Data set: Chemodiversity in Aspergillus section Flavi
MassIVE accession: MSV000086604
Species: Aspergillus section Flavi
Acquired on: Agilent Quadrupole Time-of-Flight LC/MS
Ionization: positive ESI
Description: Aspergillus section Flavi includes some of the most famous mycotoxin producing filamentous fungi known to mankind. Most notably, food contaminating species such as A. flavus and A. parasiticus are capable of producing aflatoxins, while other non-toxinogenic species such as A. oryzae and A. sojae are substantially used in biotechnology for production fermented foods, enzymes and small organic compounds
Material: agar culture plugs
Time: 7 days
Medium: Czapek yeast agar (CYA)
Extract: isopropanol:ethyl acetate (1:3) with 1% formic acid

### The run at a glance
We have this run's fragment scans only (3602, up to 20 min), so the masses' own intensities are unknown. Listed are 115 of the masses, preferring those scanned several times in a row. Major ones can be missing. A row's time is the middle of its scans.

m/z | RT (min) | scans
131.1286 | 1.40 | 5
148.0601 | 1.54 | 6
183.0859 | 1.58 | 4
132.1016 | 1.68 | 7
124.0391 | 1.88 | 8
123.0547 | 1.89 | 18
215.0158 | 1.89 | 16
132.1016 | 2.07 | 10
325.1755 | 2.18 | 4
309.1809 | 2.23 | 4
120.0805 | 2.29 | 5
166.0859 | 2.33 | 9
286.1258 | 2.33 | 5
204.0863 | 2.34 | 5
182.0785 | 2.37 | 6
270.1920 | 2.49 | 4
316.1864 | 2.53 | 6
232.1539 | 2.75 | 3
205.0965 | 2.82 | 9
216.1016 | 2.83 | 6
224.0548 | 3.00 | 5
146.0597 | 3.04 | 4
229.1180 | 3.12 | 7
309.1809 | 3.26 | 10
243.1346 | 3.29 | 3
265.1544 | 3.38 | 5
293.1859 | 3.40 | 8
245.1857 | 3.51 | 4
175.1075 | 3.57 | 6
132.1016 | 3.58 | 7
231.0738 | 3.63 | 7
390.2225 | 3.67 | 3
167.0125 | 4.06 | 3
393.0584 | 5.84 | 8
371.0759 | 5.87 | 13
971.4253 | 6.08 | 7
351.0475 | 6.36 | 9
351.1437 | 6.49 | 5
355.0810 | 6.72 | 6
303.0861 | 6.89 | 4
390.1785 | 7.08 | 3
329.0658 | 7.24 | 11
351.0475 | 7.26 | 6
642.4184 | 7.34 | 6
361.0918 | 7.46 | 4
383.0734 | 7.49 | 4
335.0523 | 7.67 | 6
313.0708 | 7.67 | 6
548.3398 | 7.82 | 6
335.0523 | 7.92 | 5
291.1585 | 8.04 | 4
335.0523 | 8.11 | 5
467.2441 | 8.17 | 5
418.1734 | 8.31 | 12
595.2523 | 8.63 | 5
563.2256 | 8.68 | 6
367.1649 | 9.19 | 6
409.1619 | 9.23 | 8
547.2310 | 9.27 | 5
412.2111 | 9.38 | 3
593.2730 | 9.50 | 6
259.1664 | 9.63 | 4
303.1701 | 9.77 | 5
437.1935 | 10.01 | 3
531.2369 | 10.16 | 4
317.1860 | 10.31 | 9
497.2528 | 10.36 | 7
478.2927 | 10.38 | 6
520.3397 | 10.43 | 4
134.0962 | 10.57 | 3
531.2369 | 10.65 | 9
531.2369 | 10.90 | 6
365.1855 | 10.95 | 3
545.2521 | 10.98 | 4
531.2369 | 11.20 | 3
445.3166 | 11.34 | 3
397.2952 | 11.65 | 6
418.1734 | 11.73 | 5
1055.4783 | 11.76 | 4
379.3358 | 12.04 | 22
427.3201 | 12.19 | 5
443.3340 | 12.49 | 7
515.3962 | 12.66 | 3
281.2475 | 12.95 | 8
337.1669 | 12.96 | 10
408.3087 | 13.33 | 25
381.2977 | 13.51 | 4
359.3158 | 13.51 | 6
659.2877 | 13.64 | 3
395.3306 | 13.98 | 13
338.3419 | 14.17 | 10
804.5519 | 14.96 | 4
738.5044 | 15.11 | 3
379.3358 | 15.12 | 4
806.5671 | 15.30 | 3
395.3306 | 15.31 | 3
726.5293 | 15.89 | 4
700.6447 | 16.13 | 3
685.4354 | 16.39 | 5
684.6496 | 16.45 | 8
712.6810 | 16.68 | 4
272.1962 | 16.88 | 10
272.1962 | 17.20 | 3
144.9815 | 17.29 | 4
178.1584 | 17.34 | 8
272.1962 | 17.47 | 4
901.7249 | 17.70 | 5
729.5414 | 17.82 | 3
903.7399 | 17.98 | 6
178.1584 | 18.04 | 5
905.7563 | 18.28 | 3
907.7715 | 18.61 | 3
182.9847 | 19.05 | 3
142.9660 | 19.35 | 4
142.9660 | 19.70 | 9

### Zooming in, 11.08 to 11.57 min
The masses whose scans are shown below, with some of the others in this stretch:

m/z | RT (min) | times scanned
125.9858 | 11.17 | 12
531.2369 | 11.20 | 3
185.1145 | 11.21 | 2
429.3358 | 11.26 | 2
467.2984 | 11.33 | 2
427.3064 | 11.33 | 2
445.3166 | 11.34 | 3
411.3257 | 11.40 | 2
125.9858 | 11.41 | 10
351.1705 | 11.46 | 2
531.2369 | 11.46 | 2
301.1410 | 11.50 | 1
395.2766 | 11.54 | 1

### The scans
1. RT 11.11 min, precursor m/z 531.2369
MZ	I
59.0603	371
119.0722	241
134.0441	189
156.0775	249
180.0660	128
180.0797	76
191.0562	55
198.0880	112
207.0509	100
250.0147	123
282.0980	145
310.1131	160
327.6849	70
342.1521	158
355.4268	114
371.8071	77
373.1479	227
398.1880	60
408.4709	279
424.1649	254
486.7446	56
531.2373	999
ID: Tentative composition C31H32N4NaO3+. This scan alone may not settle the call.
Annotated peaks:
  531.2373 precursor
  282.0980 C17H13N3Na+
  207.0509 C8H7N4O3+
  198.0880 C11H13NNaO+
  191.0562 C8H7N4O2+
  180.0797 C13H10N+
  180.0660 C9H10NO3+
  156.0775 C9H11NNa+
  119.0722 C8H9N+•
  59.0603 C2H7N2+
Ranked candidates for C31H32N4O3 [M+Na]+:
  0.27 Miyakamide A1, CC(=O)NC(Cc1ccccc1)C(=O)N(C)C(Cc1ccccc1)C(=O)NC=Cc1c[nH]c2ccccc12
  0.73 none of these

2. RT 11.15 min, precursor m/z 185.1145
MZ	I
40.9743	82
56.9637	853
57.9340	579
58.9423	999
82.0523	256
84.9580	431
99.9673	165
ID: Reads as inorganic or metal-containing ion. This scan alone may not settle the call.

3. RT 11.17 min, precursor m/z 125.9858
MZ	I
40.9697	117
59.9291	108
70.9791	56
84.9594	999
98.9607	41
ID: Reads as inorganic or metal-containing ion.

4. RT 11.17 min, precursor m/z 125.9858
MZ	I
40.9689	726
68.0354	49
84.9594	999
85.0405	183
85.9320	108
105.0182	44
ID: Reads as inorganic or metal-containing ion.

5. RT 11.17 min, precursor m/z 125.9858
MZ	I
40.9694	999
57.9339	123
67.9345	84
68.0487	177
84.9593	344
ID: Reads as inorganic or metal-containing ion. This scan alone may not settle the call.

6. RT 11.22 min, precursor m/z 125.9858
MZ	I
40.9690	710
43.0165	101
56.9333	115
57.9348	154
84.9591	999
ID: Reads as inorganic or metal-containing ion. This scan alone may not settle the call.

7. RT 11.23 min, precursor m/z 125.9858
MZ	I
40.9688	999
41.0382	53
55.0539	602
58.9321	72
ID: Reads as inorganic or metal-containing ion. This scan alone may not settle the call.

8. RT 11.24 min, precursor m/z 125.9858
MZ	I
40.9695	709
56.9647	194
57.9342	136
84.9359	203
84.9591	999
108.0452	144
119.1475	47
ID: Reads as inorganic or metal-containing ion. This scan alone may not settle the call.

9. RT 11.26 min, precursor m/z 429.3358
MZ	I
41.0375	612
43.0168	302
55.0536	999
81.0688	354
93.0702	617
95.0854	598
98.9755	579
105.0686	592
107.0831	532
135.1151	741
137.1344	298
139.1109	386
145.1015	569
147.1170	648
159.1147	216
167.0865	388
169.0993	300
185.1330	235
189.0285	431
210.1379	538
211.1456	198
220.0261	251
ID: The ion is C28H45O3+.

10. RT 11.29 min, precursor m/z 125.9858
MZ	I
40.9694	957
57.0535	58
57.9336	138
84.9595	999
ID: Reads as inorganic or metal-containing ion. This scan alone may not settle the call.

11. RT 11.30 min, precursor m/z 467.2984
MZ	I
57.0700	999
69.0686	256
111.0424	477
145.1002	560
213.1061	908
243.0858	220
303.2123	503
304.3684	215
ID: The ion is C24H44NaO7+. This ion alone may not settle the call.

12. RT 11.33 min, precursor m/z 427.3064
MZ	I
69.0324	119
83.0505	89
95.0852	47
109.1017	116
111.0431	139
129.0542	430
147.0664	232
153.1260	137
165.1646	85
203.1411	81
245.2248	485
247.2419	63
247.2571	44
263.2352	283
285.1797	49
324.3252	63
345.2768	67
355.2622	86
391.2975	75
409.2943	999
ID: C24H43O6+; most likely C24H42O6 as [M+H]+. No structure assigned. Class: Fatty Acyls.
Annotated peaks:
  409.2943 C24H41O5+ loss of H2O
  355.2622 C24H35O2+
  345.2768 C23H37O2+
  263.2352 C18H31O+
  247.2419 C18H31+
  245.2248 C18H29+
  129.0542 C6H9O3+
  111.0431 C6H7O2+
  109.1017 C8H13+
  95.0852 C7H11+
  69.0324 C4H5O+
Ranked candidates for C24H42O6 [M+H]+:
  0.33 CCCCCC=CCC=CCCCCCCCC(=O)OCC(O)C1OCC(O)C1O
  0.08 CCCCCCC(O)CC=CCCCCCCCC(=O)OC1COC2C(O)COC12
  0.05 CCCCCC=CCC=CCCCCCCCC(=O)OC(CO)C1OCC(O)C1O
  0.54 none of these

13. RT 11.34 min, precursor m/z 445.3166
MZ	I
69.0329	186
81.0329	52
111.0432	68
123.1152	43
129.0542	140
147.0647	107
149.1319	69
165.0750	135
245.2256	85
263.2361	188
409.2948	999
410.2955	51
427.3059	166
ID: C24H45O7+; most likely C24H44O7 as [M+H]+. No structure assigned.
Annotated peaks:
  427.3059 C24H43O6+ loss of H2O
  409.2948 C24H41O5+ loss of 2 H2O
  263.2361 C18H31O+
  165.0750 C6H13O5+
  149.1319 C11H17+
  147.0647 C6H11O4+
  129.0542 C6H9O3+
  111.0432 C6H7O2+
  81.0329 C5H5O+
  69.0329 C4H5O+

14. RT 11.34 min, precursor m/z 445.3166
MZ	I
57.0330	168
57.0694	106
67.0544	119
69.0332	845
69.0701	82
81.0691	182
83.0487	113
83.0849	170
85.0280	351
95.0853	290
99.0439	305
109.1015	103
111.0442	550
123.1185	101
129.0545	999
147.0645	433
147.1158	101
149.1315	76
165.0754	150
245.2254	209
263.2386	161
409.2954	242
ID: Tentatively the lipid FA 18:2 ester of mannitol (C24H44O7, [M+H]+).
Annotated peaks:
  409.2954 C24H41O5+ loss of 2 H2O
  165.0754 C6H13O5+
  149.1315 C11H17+
  147.1158 C11H15+
  147.0645 C6H11O4+
  129.0545 C6H9O3+
  111.0442 C6H7O2+
  109.1015 C8H13+
  99.0439 C5H7O2+
  95.0853 C7H11+
  85.0280 C4H5O2+
  83.0849 C6H11+
  83.0487 C5H7O+
  81.0691 C6H9+
  69.0701 C5H9+
  69.0332 C4H5O+
  67.0544 C5H7+
  57.0694 C4H9+
  57.0330 C3H5O+

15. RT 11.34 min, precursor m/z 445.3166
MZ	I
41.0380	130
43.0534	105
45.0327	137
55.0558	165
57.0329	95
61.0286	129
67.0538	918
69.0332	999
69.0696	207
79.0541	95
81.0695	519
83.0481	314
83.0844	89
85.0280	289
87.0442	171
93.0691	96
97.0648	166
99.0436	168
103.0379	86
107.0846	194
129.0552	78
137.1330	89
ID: Tentatively the lipid FA 18:2 ester of mannitol (C24H44O7, [M+H]+).
Annotated peaks:
  137.1330 C10H17+
  129.0552 C6H9O3+
  107.0846 C8H11+
  103.0379 C4H7O3+
  99.0436 C5H7O2+
  97.0648 C6H9O+
  93.0691 C7H9+
  87.0442 C4H7O2+
  85.0280 C4H5O2+
  83.0844 C6H11+
  83.0481 C5H7O+
  81.0695 C6H9+
  79.0541 C6H7+
  69.0696 C5H9+
  69.0332 C4H5O+
  67.0538 C5H7+
  61.0286 C2H5O2+
  57.0329 C3H5O+
  45.0327 C2H5O+
  43.0534 C3H7+
  41.0380 C3H5+

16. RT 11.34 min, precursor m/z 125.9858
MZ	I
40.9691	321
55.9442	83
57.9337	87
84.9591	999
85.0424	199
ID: Reads as inorganic or metal-containing ion. This scan alone may not settle the call.

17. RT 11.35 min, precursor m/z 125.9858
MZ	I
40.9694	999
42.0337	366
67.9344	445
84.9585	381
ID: Reads as inorganic or metal-containing ion.

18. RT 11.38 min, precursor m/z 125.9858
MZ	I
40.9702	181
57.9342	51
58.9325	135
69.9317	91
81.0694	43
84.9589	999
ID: Reads as inorganic or metal-containing ion.

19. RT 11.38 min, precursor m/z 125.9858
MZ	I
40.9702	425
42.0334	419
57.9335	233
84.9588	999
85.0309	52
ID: Reads as inorganic or metal-containing ion. This scan alone may not settle the call.

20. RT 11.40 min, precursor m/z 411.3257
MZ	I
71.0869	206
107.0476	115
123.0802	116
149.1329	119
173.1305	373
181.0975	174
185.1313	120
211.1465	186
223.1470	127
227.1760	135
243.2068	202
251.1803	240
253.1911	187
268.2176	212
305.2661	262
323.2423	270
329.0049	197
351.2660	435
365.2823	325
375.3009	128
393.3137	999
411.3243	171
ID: Tentative composition C28H43O2+. Class: Steroids and steroid derivatives.
Annotated peaks:
  411.3243 precursor
  393.3137 C28H41O+ loss of H2O
  365.2823 C26H37O+ loss of C2H6O
  351.2660 C25H35O+ loss of C3H8O
  268.2176 C20H28+•
  223.1470 C17H19+
  211.1465 C16H19+
  185.1313 C14H17+
  149.1329 C11H17+
  123.0802 C8H11O+

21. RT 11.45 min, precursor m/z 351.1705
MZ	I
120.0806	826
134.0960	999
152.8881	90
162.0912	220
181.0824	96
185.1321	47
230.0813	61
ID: Small ions: 134.0960 C9H12N+, 120.0806 C8H10N+.

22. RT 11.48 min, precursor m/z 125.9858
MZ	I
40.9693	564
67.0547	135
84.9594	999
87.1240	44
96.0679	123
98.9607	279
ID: Reads as inorganic or metal-containing ion.

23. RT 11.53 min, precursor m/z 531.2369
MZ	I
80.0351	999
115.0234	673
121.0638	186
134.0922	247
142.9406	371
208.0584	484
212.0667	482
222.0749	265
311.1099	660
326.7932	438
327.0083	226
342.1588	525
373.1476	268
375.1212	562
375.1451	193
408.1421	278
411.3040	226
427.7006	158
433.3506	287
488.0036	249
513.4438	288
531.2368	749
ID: Tentative composition C31H32N4NaO3+.
Annotated peaks:
  531.2368 precursor
  408.1421 C24H21N2NaO3+•
  342.1588 C22H20N3O+
  311.1099 C14H16N4NaO3+
  208.0584 C8H8N4O3+•
  134.0922 C4H12N3O2+
  121.0638 C8H9O+
Ranked candidates for C31H32N4O3 [M+Na]+:
  0.39 Miyakamide A1, CC(=O)NC(Cc1ccccc1)C(=O)N(C)C(Cc1ccccc1)C(=O)NC=Cc1c[nH]c2ccccc12
  0.61 none of these

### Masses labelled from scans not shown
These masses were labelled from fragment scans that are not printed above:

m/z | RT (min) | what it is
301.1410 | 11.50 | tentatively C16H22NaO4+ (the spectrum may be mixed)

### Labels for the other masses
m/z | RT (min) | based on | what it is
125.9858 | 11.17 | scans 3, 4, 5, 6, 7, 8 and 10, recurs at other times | probably an inorganic or metal-containing ion (perhaps background, or a peak's tail)
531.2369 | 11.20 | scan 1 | tentatively C31H32N4NaO3+
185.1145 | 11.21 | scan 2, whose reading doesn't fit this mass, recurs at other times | unknown (perhaps background, or a peak's tail)
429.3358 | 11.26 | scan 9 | probably C28H45O3+
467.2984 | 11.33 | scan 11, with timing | probably [M+Na]+ of the molecule that gives 445.3166 (tentatively FA 18:2 ester of mannitol)
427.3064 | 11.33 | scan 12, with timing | probably [M+H-H2O]+ of the molecule that gives 445.3166 (tentatively FA 18:2 ester of mannitol)
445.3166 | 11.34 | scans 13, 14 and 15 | tentatively FA 18:2 ester of mannitol, C24H44O7 [M+H]+
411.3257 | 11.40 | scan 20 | tentatively C28H43O2+
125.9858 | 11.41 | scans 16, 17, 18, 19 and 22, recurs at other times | probably an inorganic or metal-containing ion (perhaps background, or a peak's tail)
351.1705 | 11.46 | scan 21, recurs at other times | unknown (perhaps background, or a peak's tail)
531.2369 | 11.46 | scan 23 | tentatively C31H32N4NaO3+
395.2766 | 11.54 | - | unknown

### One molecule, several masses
- At 11.34 min, 3 masses probably come from one molecule, tentatively FA 18:2 ester of mannitol (C24H44O7): 445.3166 [M+H]+, 467.2984 [M+Na]+ and 427.3064 [M+H-H2O]+.